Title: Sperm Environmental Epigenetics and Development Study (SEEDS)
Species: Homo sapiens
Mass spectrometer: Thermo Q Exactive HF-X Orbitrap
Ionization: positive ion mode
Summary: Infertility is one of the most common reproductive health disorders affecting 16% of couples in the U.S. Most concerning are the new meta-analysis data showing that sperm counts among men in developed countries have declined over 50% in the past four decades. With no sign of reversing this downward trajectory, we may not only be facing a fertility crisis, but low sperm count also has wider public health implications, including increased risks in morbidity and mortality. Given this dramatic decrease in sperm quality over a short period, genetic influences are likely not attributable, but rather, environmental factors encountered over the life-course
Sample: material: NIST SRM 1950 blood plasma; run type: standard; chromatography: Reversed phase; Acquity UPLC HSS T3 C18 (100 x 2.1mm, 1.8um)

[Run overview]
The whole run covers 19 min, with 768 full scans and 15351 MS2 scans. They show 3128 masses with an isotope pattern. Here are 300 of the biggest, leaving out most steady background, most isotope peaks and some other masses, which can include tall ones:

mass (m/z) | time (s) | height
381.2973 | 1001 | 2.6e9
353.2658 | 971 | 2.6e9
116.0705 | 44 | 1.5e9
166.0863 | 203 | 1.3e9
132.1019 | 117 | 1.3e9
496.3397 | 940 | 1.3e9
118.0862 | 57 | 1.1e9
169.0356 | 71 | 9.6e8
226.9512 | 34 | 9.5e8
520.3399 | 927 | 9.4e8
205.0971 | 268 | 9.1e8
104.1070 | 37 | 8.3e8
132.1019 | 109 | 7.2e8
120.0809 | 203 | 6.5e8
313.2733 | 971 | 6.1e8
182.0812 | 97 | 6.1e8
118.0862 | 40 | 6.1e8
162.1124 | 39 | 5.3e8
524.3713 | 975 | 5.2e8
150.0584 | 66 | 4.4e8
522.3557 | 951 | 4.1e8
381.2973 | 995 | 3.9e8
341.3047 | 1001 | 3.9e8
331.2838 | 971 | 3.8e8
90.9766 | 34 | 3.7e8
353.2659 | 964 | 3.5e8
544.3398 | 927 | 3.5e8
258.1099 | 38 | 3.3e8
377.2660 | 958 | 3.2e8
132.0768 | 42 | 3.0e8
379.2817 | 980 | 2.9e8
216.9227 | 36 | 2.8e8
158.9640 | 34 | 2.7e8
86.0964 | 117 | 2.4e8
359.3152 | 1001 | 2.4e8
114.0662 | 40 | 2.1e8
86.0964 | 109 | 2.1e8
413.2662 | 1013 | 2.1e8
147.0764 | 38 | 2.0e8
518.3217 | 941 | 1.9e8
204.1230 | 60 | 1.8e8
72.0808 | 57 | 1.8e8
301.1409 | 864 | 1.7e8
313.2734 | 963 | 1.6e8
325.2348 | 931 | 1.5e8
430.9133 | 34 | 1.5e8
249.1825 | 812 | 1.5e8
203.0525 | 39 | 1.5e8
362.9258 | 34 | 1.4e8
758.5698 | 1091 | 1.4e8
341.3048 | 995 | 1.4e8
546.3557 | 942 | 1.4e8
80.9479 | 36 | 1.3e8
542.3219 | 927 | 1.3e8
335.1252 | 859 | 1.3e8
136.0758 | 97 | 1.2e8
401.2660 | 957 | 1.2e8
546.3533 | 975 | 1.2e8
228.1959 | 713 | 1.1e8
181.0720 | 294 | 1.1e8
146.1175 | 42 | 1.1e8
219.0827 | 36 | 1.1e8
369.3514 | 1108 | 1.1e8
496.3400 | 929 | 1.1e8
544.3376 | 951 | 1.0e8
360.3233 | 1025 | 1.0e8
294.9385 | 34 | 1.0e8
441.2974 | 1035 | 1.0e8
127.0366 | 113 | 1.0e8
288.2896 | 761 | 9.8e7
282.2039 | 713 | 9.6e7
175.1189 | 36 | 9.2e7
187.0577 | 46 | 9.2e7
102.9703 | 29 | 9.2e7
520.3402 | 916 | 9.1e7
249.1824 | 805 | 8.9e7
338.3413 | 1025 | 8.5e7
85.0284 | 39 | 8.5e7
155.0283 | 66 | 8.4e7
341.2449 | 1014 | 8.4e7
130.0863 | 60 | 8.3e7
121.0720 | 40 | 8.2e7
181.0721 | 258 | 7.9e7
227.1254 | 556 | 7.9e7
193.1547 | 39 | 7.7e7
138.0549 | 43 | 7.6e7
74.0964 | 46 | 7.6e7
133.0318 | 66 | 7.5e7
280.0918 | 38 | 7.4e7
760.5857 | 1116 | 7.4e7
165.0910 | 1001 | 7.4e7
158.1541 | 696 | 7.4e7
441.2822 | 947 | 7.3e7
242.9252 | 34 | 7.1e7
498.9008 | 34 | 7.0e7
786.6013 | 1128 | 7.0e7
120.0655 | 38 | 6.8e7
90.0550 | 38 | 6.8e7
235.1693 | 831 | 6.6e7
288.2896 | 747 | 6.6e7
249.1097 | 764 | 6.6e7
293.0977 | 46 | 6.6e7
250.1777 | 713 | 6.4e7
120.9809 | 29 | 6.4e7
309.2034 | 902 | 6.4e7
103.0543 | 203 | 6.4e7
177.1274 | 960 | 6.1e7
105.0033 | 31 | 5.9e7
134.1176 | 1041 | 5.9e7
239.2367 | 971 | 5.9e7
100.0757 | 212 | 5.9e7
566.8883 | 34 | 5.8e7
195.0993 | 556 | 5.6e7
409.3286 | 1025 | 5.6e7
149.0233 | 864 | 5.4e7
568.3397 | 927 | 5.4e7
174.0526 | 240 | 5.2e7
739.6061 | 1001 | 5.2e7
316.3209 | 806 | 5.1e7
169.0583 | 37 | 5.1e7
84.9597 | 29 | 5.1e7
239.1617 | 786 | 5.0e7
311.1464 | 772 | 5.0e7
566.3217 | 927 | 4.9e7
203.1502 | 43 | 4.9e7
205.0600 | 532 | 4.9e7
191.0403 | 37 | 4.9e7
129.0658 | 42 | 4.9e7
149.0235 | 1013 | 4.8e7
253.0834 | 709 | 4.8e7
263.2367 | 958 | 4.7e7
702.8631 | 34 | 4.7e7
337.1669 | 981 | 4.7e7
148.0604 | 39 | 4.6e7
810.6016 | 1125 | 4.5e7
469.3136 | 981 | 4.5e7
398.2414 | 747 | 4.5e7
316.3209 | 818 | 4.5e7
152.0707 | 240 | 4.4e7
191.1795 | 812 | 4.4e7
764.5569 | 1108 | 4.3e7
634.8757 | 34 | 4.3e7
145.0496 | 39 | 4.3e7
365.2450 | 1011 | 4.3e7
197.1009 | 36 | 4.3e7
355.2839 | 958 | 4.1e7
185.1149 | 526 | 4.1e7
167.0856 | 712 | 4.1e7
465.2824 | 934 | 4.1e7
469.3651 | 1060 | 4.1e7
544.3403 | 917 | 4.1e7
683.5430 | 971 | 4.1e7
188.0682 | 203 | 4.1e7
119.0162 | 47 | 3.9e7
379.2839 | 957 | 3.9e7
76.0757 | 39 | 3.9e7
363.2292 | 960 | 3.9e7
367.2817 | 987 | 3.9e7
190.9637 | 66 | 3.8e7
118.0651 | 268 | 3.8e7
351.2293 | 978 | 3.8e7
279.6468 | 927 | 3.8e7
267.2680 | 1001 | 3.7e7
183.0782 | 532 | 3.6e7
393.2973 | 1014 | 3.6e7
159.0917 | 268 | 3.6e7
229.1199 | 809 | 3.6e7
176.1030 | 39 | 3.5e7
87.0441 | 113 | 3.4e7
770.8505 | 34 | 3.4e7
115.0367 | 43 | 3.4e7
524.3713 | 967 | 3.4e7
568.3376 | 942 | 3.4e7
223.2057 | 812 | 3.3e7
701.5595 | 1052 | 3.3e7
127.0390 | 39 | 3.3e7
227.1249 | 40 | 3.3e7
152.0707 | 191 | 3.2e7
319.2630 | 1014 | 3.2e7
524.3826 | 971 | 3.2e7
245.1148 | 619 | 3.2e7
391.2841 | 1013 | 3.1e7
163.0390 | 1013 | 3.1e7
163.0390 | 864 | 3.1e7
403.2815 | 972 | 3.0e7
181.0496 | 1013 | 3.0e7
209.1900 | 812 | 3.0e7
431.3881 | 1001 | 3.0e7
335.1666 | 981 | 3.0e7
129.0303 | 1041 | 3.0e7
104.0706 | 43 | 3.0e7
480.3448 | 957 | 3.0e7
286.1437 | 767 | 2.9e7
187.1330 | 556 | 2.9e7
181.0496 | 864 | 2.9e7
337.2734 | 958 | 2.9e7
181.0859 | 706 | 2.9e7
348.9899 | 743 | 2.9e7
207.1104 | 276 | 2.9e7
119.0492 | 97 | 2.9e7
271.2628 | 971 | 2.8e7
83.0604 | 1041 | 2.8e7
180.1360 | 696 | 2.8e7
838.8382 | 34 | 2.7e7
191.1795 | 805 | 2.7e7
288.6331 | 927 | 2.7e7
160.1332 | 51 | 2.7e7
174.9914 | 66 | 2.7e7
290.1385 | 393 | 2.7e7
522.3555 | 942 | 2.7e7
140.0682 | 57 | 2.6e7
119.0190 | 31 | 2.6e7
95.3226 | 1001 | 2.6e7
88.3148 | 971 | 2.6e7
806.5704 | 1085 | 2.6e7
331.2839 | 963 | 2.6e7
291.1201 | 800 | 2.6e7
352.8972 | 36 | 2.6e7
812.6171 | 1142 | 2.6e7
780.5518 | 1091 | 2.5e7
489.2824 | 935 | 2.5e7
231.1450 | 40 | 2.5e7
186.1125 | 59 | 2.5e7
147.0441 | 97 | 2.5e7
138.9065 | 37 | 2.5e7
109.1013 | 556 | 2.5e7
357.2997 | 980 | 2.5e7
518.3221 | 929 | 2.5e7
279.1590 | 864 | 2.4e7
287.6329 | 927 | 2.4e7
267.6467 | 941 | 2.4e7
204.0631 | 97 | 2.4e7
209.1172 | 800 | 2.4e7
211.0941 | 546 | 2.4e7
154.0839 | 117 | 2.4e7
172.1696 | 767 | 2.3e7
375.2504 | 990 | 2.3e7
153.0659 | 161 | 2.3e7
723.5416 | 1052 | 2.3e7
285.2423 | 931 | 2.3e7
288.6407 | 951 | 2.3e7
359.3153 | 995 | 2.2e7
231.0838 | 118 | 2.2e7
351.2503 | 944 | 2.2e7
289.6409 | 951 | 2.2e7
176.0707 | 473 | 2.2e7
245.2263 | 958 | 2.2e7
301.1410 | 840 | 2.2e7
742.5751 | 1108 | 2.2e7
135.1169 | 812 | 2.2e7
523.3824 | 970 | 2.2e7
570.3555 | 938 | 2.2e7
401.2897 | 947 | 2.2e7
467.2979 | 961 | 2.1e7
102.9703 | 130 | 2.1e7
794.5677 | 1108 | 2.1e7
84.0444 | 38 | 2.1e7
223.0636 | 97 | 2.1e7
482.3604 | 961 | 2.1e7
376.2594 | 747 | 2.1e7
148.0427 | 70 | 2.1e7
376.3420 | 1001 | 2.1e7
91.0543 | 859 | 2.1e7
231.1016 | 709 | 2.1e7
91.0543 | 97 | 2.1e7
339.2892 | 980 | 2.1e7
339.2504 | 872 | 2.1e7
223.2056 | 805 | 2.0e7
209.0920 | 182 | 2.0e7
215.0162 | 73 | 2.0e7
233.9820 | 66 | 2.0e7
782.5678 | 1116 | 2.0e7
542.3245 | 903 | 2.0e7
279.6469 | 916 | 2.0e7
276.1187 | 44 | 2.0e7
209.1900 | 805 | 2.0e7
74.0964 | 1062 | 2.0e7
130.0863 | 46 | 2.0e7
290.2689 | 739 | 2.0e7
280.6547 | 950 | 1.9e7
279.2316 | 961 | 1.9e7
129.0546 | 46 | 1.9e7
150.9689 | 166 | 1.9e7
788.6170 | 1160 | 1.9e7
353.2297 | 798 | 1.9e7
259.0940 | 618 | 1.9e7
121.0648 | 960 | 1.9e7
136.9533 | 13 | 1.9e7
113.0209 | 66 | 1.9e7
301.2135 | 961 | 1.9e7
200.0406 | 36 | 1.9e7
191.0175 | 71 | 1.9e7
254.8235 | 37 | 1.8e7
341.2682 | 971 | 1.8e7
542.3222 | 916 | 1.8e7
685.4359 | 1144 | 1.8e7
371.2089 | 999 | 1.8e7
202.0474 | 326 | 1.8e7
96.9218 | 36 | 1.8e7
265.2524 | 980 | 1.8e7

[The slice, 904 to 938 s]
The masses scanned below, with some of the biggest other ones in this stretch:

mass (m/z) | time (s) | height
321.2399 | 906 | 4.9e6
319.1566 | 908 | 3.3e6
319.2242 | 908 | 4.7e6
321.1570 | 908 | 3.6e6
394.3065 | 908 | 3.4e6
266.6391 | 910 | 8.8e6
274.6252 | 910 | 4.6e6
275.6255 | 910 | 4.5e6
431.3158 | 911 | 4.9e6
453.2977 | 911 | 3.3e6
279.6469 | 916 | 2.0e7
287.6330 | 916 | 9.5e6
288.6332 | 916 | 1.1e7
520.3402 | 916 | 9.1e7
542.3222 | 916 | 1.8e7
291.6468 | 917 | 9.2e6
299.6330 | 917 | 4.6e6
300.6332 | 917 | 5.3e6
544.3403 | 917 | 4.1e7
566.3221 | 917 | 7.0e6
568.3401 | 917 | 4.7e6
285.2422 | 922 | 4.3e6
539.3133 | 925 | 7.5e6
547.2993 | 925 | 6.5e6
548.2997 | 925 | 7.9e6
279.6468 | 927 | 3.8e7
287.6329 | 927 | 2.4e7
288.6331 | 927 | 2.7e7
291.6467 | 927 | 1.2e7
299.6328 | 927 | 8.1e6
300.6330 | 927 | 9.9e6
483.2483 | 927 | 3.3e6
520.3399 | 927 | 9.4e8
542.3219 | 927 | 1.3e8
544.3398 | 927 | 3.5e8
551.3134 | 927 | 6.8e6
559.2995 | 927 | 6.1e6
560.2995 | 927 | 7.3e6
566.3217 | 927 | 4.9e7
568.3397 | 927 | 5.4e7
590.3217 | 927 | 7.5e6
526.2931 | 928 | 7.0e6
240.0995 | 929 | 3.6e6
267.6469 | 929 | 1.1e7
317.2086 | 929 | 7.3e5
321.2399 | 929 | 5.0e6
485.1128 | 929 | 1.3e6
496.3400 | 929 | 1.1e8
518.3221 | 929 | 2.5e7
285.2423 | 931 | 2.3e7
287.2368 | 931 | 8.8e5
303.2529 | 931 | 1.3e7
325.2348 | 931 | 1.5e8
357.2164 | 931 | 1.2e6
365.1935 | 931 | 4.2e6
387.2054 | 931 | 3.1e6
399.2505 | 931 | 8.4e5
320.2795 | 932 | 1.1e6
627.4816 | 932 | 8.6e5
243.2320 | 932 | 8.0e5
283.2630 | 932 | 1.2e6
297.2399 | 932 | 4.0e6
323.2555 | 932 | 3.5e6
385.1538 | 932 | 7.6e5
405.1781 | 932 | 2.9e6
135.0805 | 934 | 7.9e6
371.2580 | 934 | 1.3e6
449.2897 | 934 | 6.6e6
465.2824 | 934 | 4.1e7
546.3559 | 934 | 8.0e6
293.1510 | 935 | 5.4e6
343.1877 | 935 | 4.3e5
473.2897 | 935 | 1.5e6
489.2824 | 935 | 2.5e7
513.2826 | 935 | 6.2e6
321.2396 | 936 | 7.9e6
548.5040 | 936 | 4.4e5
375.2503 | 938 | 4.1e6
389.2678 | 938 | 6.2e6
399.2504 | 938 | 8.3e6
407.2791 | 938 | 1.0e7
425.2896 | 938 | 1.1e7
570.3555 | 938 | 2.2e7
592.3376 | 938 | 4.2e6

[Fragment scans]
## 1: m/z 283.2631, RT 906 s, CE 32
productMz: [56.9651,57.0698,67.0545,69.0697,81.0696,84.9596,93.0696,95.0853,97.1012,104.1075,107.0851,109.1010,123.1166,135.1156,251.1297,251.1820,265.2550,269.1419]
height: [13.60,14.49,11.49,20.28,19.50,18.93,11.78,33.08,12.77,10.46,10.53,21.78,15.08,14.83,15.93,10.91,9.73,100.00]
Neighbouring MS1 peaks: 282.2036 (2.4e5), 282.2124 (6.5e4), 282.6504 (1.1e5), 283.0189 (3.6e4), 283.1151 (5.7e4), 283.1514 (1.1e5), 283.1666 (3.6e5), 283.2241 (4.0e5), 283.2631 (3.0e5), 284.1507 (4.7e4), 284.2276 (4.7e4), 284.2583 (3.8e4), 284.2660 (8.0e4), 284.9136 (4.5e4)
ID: Small ions: 123.1166 C9H15+, 109.1010 C8H13+, 97.1012 C7H13+, 95.0853 C7H11+, 81.0696 C6H9+, 69.0697 C5H9+, 67.0545 C5H7+, 57.0698 C4H9+. The spectrum may be mixed.

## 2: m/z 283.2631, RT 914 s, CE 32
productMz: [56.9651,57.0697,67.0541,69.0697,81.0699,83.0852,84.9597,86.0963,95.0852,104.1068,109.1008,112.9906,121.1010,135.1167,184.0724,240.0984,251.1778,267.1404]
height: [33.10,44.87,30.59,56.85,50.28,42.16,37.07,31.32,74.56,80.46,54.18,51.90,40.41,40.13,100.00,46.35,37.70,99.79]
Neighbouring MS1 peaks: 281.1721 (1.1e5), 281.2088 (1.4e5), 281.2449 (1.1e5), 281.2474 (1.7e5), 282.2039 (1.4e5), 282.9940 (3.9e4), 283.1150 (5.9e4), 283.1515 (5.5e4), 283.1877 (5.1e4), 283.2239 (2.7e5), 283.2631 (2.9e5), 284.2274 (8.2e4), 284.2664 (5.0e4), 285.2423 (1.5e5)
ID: Small ions: 109.1008 C8H13+, 95.0852 C7H11+, 83.0852 C6H11+, 81.0699 C6H9+, 69.0697 C5H9+, 67.0541 C5H7+, 57.0697 C4H9+. The spectrum may be mixed.

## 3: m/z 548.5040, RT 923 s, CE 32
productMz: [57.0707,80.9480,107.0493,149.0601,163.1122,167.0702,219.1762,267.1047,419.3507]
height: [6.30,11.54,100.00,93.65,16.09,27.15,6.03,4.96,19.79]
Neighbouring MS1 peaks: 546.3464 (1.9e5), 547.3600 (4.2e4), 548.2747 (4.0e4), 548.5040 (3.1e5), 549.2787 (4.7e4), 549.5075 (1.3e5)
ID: Likely Irganox 1076, CCCCCCCCCCCCCCCCCCOC(=O)CCc1cc(C(C)(C)C)c(O)c(C(C)(C)C)c1 or a close isomer (C35H62O3, [M+NH4]+). Likely class: Fatty Acyls.
Fragment ions:
- 167.0702 C9H11O3+
- 163.1122 C11H15O+
- 149.0601 C9H9O2+
- 107.0493 C7H7O+
- 57.0707 C4H9+

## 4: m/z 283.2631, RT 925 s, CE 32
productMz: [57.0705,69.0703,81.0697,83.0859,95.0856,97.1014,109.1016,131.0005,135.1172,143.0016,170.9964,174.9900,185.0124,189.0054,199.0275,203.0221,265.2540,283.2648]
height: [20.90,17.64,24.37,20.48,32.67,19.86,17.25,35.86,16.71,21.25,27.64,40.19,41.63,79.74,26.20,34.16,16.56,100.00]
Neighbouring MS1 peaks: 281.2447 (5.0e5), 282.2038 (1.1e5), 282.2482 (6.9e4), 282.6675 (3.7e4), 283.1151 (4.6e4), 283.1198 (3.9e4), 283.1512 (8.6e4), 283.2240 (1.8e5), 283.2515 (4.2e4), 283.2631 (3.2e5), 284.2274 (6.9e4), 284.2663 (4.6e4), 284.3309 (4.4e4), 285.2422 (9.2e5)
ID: Ion formula C18H35O2+; adduct and structure open. The spectrum may be mixed.

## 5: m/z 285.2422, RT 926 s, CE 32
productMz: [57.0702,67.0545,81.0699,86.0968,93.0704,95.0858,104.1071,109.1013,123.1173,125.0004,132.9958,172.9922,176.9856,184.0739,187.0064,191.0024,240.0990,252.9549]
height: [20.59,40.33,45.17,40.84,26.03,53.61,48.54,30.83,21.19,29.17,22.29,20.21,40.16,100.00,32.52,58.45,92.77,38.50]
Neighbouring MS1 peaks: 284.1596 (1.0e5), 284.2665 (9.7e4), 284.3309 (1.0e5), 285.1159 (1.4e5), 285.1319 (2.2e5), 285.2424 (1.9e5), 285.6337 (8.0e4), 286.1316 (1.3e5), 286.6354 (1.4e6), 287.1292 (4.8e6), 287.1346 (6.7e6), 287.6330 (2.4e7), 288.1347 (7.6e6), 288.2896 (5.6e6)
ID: Small ions: 123.1173 C9H15+, 109.1013 C8H13+, 95.0858 C7H11+, 81.0699 C6H9+, 67.0545 C5H7+, 57.0702 C4H9+. The spectrum may be mixed.

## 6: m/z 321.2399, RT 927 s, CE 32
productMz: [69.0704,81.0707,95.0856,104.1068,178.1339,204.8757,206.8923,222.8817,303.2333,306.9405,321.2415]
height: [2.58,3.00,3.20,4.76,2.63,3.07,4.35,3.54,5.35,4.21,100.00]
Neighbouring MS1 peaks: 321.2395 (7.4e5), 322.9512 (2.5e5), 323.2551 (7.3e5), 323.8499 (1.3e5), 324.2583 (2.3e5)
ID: Ion formula probably C18H34NaO3+. A better scan would help confirm this.

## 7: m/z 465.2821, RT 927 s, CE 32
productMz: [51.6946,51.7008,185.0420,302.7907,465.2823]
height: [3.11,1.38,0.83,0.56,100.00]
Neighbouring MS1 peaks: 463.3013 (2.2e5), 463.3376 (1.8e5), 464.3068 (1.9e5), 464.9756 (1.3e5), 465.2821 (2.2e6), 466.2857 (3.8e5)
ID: Ion formula probably C24H42NaO7+. A better scan would help confirm this.

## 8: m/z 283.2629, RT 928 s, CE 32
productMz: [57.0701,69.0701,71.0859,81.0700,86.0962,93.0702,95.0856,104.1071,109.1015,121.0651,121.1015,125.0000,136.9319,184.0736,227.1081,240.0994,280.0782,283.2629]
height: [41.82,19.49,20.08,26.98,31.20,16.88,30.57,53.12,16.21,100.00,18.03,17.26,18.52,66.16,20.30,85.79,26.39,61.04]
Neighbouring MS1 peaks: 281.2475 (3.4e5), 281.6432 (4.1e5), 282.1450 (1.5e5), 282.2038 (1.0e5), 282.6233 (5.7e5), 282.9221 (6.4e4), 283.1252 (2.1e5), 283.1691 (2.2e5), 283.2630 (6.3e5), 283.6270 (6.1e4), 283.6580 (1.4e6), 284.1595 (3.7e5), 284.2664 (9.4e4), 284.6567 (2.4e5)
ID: Small ions: 109.1015 C8H13+, 95.0856 C7H11+, 81.0700 C6H9+, 71.0859 C5H11+, 69.0701 C5H9+, 57.0701 C4H9+. The spectrum may be mixed.

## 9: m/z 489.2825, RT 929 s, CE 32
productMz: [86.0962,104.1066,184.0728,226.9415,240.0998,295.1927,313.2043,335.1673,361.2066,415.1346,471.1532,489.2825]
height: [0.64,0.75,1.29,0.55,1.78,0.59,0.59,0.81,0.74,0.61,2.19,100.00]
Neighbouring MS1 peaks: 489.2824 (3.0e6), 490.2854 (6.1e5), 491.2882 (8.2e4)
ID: Small ions: 104.1066 C5H14NO+, 86.0962 C5H12N+. Commonly read as 104.1066 (choline), though other structures fit.

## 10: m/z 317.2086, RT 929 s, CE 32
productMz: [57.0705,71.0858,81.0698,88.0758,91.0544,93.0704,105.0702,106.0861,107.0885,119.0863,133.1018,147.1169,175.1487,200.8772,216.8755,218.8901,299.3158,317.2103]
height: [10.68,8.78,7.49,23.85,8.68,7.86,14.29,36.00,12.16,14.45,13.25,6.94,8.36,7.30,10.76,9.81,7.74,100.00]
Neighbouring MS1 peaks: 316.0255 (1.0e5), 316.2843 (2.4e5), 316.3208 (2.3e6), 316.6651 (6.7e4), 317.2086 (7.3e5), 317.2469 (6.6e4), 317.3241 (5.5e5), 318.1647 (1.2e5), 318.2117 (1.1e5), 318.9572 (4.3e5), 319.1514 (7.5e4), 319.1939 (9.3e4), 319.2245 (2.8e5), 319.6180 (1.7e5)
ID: Small ions: 147.1169 C11H15+, 106.0861 C4H12NO2+, 105.0702 C8H9+, 93.0704 C7H9+, 91.0544 C7H7+, 88.0758 C4H10NO+, 81.0698 C6H9+, 71.0858 C5H11+, 57.0705 C4H9+. Commonly read as 91.0544 (benzyl or tropylium), though other structures fit.

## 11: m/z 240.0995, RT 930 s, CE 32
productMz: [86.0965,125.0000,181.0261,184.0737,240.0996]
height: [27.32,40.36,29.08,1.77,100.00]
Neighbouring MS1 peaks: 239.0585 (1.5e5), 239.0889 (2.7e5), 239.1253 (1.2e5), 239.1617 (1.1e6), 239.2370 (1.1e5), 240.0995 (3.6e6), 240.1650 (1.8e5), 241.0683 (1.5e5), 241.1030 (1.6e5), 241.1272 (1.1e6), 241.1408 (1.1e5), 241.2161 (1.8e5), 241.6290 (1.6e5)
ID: [M]+ of C8H19NO5P; a weak lead is C[N+](C)(C)CCOP(=O)(O)OCCC=O or something close to it. Likely class: Organic phosphoric acids and derivatives.
Fragment ions:
- 240.0996 C8H19NO5P+ precursor
- 184.0737 C5H15NO4P+ loss of C3H4O
- 181.0261 C5H10O5P+ loss of C3H9N
- 125.0000 C2H6O4P+ loss of C6H13NO
- 86.0965 C5H12N+ loss of C3H7O5P

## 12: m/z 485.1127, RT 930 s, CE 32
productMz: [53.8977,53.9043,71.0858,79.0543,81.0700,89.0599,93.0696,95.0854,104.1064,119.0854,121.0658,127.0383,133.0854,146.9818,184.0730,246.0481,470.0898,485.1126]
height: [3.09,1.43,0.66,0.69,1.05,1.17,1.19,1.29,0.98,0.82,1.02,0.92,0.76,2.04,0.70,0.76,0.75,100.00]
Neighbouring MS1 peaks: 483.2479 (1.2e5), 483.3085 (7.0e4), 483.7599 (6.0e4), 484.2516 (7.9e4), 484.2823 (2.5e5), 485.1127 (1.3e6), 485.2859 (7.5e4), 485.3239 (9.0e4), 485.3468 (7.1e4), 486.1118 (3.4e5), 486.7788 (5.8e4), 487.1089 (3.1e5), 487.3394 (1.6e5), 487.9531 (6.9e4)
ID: Small ions: 119.0854 C9H11+, 95.0854 C7H11+, 93.0696 C7H9+, 89.0599 C4H9O2+, 81.0700 C6H9+, 79.0543 C6H7+, 71.0858 C5H11+. Commonly read as 89.0599 (polyethylene glycol unit), though other structures fit.

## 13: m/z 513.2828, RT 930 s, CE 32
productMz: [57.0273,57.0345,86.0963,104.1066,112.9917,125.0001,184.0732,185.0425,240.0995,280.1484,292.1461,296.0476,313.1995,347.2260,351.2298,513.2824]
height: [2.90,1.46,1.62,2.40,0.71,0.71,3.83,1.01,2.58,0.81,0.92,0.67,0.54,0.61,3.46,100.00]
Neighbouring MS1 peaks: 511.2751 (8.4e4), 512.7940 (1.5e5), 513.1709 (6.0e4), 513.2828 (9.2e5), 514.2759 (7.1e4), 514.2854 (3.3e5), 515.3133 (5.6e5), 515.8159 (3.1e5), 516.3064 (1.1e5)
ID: Losses from the precursor: C6H10O5 to 351.2298. Small ions: 104.1066 C5H14NO+, 86.0963 C5H12N+. Commonly read as 104.1066 (choline), though other structures fit.

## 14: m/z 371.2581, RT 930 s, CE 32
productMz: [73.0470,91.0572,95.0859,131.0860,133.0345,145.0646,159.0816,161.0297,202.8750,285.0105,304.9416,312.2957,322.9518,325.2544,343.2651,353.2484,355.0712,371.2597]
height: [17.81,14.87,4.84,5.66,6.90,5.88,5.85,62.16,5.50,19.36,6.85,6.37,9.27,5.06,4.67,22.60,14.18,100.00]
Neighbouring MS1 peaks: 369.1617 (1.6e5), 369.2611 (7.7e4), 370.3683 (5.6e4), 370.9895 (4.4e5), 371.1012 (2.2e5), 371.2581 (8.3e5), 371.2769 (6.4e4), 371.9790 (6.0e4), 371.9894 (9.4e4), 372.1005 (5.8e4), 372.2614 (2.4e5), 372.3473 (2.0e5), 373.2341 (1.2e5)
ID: Ion formula C24H35O3+; adduct and structure open. A better scan would help confirm this. Some main peaks are unassigned, so the spectrum may be mixed. The spectrum may be mixed.

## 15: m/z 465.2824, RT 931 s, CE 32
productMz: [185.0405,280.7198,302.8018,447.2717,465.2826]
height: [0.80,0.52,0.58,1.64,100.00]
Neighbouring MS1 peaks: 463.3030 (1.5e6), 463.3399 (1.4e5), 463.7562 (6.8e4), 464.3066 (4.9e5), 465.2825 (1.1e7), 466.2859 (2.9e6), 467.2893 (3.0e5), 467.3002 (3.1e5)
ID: Ion formula probably C24H42NaO7+.

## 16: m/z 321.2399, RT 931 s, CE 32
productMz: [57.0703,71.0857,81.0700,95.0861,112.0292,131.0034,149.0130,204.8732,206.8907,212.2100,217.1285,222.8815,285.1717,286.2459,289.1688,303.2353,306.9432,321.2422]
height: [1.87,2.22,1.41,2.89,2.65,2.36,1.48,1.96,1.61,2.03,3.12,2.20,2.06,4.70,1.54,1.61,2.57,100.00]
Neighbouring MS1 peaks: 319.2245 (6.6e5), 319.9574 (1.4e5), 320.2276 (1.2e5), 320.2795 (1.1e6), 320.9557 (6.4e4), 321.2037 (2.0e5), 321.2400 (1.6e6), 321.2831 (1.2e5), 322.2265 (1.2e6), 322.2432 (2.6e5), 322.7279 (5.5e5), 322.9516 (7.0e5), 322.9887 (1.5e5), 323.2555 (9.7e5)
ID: Small ions: 95.0861 C7H11+, 81.0700 C6H9+, 71.0857 C5H11+, 57.0703 C4H9+.

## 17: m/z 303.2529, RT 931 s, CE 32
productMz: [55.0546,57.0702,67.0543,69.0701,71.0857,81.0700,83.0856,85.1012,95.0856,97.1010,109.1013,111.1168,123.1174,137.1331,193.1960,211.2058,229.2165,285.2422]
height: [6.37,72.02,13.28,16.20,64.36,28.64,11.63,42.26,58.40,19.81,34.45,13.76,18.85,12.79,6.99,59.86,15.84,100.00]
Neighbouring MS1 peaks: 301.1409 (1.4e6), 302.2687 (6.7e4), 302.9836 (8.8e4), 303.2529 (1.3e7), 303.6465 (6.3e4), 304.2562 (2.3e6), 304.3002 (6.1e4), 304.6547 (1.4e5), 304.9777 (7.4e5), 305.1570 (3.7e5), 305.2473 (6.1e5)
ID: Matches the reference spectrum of MG 14:0: C17H34O4, ion [M+H]+. Branching and the place of the chain on the backbone are not determined. Compound class: monoacylglycerol.
Fragment ions:
- 285.2422 C17H33O3+ loss of H2O
- 229.2165 C14H29O2+ loss of C3H6O2
- 211.2058 C14H27O+ loss of C3H8O3
- 193.1960 C14H25+
- 137.1331 C10H17+
- 123.1174 C9H15+
- 111.1168 C8H15+ loss of C9H20O4
- 109.1013 C8H13+
- 97.1010 C7H13+
- 95.0856 C7H11+
- 85.1012 C6H13+
- 83.0856 C6H11+
- 81.0700 C6H9+
- 71.0857 C5H11+
- 69.0701 C5H9+
- 67.0543 C5H7+
- 57.0702 C4H9+
- 55.0546 C4H7+

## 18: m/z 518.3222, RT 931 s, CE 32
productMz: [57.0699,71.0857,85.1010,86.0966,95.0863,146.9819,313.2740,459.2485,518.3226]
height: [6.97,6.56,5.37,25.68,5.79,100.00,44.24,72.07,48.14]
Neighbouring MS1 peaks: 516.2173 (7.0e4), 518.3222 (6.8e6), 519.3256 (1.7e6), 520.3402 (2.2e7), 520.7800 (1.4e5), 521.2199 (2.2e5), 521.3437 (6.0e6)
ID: Likely the lipid LPC 16:0 (C24H50NO7P, [M+Na]+).
Fragment ions:
- 518.3226 C24H50NNaO7P+ precursor
- 459.2485 C21H41NaO7P+ loss of C3H9N
- 313.2740 C19H37O3+
- 146.9819 C2H5NaO4P+
- 95.0863 C7H11+
- 86.0966 C5H12N+
- 85.1010 C6H13+
- 71.0857 C5H11+
- 57.0699 C4H9+

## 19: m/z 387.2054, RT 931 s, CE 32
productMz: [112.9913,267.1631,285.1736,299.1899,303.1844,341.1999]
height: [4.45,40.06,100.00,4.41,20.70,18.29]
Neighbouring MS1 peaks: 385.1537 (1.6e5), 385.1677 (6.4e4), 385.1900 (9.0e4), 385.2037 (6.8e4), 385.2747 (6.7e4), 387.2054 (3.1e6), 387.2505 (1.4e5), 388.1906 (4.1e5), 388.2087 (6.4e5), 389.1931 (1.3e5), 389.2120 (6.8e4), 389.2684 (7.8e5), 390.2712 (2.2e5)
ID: Losses from the precursor: CH2O2 to 341.1999. Tentative formulas, best first: C16H37O6P2+, score 0.23.

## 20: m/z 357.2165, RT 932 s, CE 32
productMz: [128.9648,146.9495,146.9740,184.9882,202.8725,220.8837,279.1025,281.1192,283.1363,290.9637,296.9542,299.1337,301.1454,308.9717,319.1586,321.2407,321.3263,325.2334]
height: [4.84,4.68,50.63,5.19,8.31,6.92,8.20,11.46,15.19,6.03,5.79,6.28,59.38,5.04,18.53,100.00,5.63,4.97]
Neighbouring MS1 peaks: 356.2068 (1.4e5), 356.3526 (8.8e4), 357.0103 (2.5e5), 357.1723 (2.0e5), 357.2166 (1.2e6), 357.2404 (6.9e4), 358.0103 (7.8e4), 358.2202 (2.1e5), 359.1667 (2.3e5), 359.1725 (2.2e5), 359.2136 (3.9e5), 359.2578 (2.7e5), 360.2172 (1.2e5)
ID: Ion formula probably C18H35ClNaO3+. A better scan would help confirm this. Some main peaks are unassigned, so the spectrum may be mixed.

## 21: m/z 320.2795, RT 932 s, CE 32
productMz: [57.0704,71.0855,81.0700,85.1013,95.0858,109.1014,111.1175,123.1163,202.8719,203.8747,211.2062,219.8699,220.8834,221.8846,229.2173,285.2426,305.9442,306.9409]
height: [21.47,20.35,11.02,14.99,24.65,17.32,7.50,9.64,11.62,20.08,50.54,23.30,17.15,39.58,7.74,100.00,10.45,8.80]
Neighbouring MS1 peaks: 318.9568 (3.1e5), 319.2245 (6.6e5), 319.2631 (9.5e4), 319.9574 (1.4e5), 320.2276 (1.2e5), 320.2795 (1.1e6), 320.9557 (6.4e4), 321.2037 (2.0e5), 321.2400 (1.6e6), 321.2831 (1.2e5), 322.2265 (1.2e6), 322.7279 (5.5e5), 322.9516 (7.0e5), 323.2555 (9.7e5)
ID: Likely the lipid MG 14:0 (C17H34O4, [M+NH4]+).
Fragment ions:
- 285.2426 C17H33O3+ loss of H2O + NH3
- 229.2173 C14H29O2+ loss of C3H9NO2
- 211.2062 C14H27O+
- 123.1163 C9H15+
- 111.1175 C8H15+
- 109.1014 C8H13+
- 95.0858 C7H11+
- 85.1013 C6H13+
- 81.0700 C6H9+
- 71.0855 C5H11+
- 57.0704 C4H9+

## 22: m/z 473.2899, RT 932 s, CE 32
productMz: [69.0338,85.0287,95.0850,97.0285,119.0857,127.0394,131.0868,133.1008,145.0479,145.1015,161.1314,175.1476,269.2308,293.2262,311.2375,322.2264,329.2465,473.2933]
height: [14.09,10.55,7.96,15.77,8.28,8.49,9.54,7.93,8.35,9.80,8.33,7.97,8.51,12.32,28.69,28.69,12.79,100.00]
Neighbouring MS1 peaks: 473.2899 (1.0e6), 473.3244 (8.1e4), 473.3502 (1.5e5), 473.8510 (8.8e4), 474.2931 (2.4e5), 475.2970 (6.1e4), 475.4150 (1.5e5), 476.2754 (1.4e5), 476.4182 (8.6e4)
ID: Losses from the precursor: C6H10O5 to 311.2375, C6H12O6 to 293.2262. Small ions: 145.1015 C11H13+, 133.1008 C10H13+, 127.0394 C6H7O3+, 119.0857 C9H11+, 97.0285 C5H5O2+, 85.0287 C4H5O2+, 69.0338 C4H5O+.

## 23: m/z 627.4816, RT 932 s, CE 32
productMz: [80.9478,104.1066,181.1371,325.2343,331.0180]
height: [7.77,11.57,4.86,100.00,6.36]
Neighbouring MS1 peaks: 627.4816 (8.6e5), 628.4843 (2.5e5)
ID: Likely the lipid MG 14:0 (C17H34O4, [2M+Na]+). Another ion of the same compound would help confirm this.
Fragment ions:
- 325.2343 C17H34NaO4+

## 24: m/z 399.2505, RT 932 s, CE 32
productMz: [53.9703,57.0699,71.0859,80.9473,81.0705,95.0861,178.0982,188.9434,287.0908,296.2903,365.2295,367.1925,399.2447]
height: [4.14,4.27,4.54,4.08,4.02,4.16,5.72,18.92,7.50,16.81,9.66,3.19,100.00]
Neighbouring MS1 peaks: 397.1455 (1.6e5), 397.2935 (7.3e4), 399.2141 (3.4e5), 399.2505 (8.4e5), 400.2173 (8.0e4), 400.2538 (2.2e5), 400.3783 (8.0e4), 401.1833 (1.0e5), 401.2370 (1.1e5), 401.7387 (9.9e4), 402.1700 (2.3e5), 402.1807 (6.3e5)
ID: Small ions: 95.0861 C7H11+, 71.0859 C5H11+, 57.0699 C4H9+.

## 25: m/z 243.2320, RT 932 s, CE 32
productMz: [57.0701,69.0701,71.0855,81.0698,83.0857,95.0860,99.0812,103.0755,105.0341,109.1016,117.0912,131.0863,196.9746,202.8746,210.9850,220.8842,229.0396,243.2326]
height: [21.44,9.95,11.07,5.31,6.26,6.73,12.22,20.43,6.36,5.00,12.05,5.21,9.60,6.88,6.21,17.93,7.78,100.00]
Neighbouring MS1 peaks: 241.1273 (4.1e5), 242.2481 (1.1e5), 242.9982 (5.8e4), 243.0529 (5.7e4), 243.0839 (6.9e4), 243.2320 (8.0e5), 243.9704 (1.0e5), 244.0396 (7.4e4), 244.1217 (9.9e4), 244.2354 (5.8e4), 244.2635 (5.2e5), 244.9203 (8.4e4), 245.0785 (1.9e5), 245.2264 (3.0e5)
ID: Ion formula probably C15H31O2+. A better scan would help confirm this.
Structure candidates for C15H30O2 [M+H]+, most likely first:
- 0.18 Methyl tetradecanoate, CCCCCCCCCCCCCC(=O)OC
- 0.82 other
Fragment ions:
- 243.2326 C15H31O2+ precursor
- 117.0912 C6H13O2+ loss of C9H18
- 109.1016 C8H13+
- 103.0755 C5H11O2+ loss of C10H20
- 99.0812 C6H11O+ loss of C9H20O
- 95.0860 C7H11+
- 83.0857 C6H11+ loss of C9H20O2
- 81.0698 C6H9+
- 71.0855 C5H11+ loss of C10H20O2
- 69.0701 C5H9+ loss of C10H22O2
- 57.0701 C4H9+ loss of C11H22O2

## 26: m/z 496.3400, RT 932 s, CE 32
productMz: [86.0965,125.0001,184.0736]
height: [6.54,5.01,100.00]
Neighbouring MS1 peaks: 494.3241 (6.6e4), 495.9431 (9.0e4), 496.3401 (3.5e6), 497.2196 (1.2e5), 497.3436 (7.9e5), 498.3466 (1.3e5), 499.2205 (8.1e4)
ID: Elutes with scan 18, and together they fit one molecule, C24H50NO7P, as [M+Na]+ there and [M+H]+ here. Lipid: LPC 16:0 (C24H50NO7P, [M+H]+).
Fragment ions:
- 184.0736 C5H15NO4P+
- 125.0001 C2H6O4P+
- 86.0965 C5H12N+

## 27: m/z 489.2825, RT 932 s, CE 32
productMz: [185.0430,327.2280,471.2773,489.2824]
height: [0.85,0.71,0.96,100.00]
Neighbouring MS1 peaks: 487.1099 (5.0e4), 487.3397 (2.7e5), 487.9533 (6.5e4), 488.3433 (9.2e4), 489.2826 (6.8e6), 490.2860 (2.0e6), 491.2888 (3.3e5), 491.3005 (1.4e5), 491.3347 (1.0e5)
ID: Ion formula probably C26H42NaO7+. Another ion of the same compound would help confirm this.

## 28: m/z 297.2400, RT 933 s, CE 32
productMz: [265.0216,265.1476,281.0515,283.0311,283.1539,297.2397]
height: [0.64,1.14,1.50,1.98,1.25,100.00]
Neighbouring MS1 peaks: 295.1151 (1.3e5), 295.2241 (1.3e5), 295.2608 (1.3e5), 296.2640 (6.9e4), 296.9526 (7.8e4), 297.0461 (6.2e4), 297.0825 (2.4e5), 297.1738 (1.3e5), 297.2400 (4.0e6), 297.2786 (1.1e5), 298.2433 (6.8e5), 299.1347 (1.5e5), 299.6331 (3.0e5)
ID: Reads as siloxane background ion. A better scan would help confirm this.

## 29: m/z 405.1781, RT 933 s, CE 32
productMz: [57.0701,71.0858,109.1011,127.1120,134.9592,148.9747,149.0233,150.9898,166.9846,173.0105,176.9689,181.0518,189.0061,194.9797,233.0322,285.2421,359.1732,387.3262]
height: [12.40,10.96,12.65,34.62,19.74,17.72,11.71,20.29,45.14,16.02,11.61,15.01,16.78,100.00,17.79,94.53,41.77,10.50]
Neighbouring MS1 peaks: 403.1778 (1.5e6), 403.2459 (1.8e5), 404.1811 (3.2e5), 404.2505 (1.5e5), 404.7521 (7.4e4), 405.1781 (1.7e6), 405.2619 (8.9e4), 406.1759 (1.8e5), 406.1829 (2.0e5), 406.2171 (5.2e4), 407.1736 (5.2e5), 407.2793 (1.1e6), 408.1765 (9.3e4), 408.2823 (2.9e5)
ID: Losses from the precursor: CH2O2 to 359.1732. Small ions: 127.1120 C8H15O+, 109.1011 C8H13+, 71.0858 C5H11+, 57.0701 C4H9+.

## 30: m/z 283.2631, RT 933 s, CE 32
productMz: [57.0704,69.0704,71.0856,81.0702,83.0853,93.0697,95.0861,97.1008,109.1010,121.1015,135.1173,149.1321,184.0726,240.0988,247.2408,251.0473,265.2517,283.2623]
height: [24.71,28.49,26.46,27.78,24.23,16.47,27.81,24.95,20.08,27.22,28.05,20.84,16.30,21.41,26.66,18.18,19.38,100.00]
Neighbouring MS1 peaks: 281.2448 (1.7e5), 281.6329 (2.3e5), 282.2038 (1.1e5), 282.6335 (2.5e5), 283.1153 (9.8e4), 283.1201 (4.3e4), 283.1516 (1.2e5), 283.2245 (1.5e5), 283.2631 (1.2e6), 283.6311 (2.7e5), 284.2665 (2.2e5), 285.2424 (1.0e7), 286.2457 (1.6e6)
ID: Losses from the precursor: H2O to 265.2517. Small ions: 109.1010 C8H13+, 97.1008 C7H13+, 95.0861 C7H11+, 83.0853 C6H11+, 81.0702 C6H9+, 71.0856 C5H11+, 69.0704 C5H9+, 57.0704 C4H9+.

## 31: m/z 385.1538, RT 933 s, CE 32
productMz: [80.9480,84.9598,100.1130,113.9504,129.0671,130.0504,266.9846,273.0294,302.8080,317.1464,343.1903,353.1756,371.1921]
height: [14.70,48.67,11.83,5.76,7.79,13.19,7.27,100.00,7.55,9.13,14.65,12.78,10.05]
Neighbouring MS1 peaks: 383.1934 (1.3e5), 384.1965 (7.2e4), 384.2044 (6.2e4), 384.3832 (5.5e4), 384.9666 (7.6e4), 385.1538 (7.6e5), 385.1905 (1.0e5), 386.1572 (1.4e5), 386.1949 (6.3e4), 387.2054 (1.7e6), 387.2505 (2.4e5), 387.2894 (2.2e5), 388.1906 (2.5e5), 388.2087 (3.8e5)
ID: Likely 2-Ethylhexyl diphenyl phosphate, CCCCC(CC)COP(=O)(Oc1ccccc1)Oc1ccccc1 (C20H27O4P, [M+Na]+).

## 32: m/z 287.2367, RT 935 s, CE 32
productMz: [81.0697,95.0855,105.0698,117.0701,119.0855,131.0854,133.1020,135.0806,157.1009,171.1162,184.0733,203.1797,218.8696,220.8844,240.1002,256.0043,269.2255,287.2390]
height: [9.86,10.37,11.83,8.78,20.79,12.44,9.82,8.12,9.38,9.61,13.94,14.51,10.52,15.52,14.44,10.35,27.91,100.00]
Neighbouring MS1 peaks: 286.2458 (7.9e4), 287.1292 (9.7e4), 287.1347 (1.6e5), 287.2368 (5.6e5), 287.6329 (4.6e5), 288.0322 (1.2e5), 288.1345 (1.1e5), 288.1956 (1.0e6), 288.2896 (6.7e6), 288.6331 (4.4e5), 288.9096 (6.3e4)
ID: Losses from the precursor: H2O to 269.2255. Small ions: 157.1009 C12H13+, 135.0806 C9H11O+, 131.0854 C10H11+, 119.0855 C9H11+, 117.0701 C9H9+, 105.0698 C8H9+, 95.0855 C7H11+, 81.0697 C6H9+. The spectrum may be mixed.

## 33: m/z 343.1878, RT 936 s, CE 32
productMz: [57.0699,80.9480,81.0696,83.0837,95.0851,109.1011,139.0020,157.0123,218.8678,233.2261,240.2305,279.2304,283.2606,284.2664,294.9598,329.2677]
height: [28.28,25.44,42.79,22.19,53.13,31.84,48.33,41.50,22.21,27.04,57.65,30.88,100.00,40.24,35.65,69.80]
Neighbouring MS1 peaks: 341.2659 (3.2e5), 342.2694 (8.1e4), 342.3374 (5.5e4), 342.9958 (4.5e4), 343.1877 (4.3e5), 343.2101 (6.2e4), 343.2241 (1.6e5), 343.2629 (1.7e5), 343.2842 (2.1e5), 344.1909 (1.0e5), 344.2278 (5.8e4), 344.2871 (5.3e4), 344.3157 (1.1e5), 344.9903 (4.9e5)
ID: Ion formula probably C17H23N6O2+. The call may need more than this one scan. The spectrum may be mixed.

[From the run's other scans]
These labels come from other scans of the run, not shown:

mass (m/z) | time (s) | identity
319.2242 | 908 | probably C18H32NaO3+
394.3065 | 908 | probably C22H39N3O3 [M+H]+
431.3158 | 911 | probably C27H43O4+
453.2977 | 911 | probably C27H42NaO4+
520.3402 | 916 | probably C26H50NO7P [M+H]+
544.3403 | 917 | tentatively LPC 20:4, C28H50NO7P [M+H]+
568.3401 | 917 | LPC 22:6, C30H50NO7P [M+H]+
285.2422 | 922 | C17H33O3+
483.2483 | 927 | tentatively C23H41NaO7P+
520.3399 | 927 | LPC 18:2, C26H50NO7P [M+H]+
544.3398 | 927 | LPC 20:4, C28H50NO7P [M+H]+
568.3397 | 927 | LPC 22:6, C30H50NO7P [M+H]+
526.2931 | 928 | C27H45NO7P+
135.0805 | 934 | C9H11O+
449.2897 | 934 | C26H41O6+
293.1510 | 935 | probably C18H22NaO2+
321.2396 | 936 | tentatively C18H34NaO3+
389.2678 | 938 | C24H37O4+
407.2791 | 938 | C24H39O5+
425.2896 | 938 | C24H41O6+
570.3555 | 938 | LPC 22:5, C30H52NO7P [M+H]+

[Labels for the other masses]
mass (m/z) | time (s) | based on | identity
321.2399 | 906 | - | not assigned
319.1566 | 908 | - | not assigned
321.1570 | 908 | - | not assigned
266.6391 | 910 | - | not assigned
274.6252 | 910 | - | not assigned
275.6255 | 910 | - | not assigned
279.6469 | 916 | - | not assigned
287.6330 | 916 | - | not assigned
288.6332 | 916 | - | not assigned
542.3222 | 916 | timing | probably [M+Na]+ of the molecule that gives 520.3402 (C26H50NO7P)
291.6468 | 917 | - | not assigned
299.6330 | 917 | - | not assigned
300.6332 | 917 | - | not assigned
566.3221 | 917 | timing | probably [M+Na]+ of the molecule that gives 544.3403 (tentatively LPC 20:4)
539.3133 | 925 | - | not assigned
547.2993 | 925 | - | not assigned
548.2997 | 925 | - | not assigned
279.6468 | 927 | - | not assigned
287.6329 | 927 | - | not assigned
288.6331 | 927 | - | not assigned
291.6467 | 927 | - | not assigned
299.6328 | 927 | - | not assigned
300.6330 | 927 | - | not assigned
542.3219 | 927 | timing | probably [M+Na]+ of the molecule that gives 520.3399 (LPC 18:2)
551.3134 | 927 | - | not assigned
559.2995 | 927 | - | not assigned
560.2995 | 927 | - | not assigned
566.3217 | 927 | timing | probably [M+Na]+ of the molecule that gives 544.3398 (LPC 20:4)
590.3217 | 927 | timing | probably [M+Na]+ of the molecule that gives 568.3397 (LPC 22:6)
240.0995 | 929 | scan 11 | tentatively C[N+](C)(C)CCOP(=O)(O)OCCC=O or an isomer, C8H19NO5P [M]+
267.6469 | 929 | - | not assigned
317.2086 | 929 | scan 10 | not assigned
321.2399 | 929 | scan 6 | tentatively C18H34NaO3+
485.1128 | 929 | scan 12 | not assigned
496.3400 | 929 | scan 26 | LPC 16:0, C24H50NO7P [M+H]+
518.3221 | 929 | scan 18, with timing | probably [M+Na]+ of the molecule that gives 496.3400 (LPC 16:0)
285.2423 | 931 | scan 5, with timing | probably [M+H-H2O]+ of the molecule that gives 303.2529 (putatively MG 14:0)
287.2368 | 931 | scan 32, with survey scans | probably an isotope peak of 285.2423
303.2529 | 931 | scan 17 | putatively MG 14:0, C17H34O4 [M+H]+
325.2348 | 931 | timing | probably [M+Na]+ of the molecule that gives 303.2529 (putatively MG 14:0)
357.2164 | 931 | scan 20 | tentatively C18H35ClNaO3+ (the spectrum may be mixed)
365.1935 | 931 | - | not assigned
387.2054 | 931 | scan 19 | not assigned
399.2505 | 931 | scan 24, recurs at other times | not assigned (perhaps background, or a peak's tail)
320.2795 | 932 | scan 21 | likely MG 14:0, C17H34O4 [M+NH4]+
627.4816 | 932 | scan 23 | likely MG 14:0, C17H34O4 [2M+Na]+
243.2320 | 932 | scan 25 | tentatively C15H31O2+
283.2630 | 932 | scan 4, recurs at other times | probably C18H35O2+ (the spectrum may be mixed) (perhaps background, or a peak's tail)
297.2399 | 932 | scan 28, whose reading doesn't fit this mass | not assigned
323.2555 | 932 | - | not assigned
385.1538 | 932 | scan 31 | likely 2-Ethylhexyl diphenyl phosphate, C20H27O4P [M+Na]+, usually a lab contaminant
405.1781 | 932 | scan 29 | not assigned
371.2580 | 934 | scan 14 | probably C24H35O3+ (the spectrum may be mixed)
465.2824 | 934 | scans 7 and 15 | tentatively C24H42NaO7+
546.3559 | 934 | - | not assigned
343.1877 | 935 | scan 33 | tentatively C17H23N6O2+ (the spectrum may be mixed)
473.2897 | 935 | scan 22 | not assigned
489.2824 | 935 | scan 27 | tentatively C26H42NaO7+
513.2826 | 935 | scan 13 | not assigned
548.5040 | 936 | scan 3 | likely Irganox 1076 or an isomer, C35H62O3 [M+NH4]+, usually a lab contaminant
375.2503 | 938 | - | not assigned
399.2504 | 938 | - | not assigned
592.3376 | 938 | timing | probably [M+Na]+ of the molecule that gives 570.3555 (LPC 22:5)

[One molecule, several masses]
- At 916 s, 2 masses probably come from one molecule, C26H50NO7P: 520.3402 [M+H]+ and 542.3222 [M+Na]+.
- At 917 s, 2 masses probably come from one molecule, tentatively LPC 20:4 (C28H50NO7P): 544.3403 [M+H]+ and 566.3221 [M+Na]+.
- At 927 s, 2 masses probably come from one molecule, LPC 18:2 (C26H50NO7P): 520.3399 [M+H]+ and 542.3219 [M+Na]+.
- At 927 s, 2 masses probably come from one molecule, LPC 20:4 (C28H50NO7P): 544.3398 [M+H]+ and 566.3217 [M+Na]+.
- At 927 s, 2 masses probably come from one molecule, LPC 22:6 (C30H50NO7P): 568.3397 [M+H]+ and 590.3217 [M+Na]+.
- At 929 s, 2 masses probably come from one molecule, LPC 16:0 (C24H50NO7P): 496.3400 [M+H]+ and 518.3221 [M+Na]+.
- At 931 s, 3 masses probably come from one molecule, putatively MG 14:0 (C17H34O4): 303.2529 [M+H]+, 325.2348 [M+Na]+ and 285.2423 [M+H-H2O]+.
- At 938 s, 2 masses probably come from one molecule, LPC 22:5 (C30H52NO7P): 570.3555 [M+H]+ and 592.3376 [M+Na]+.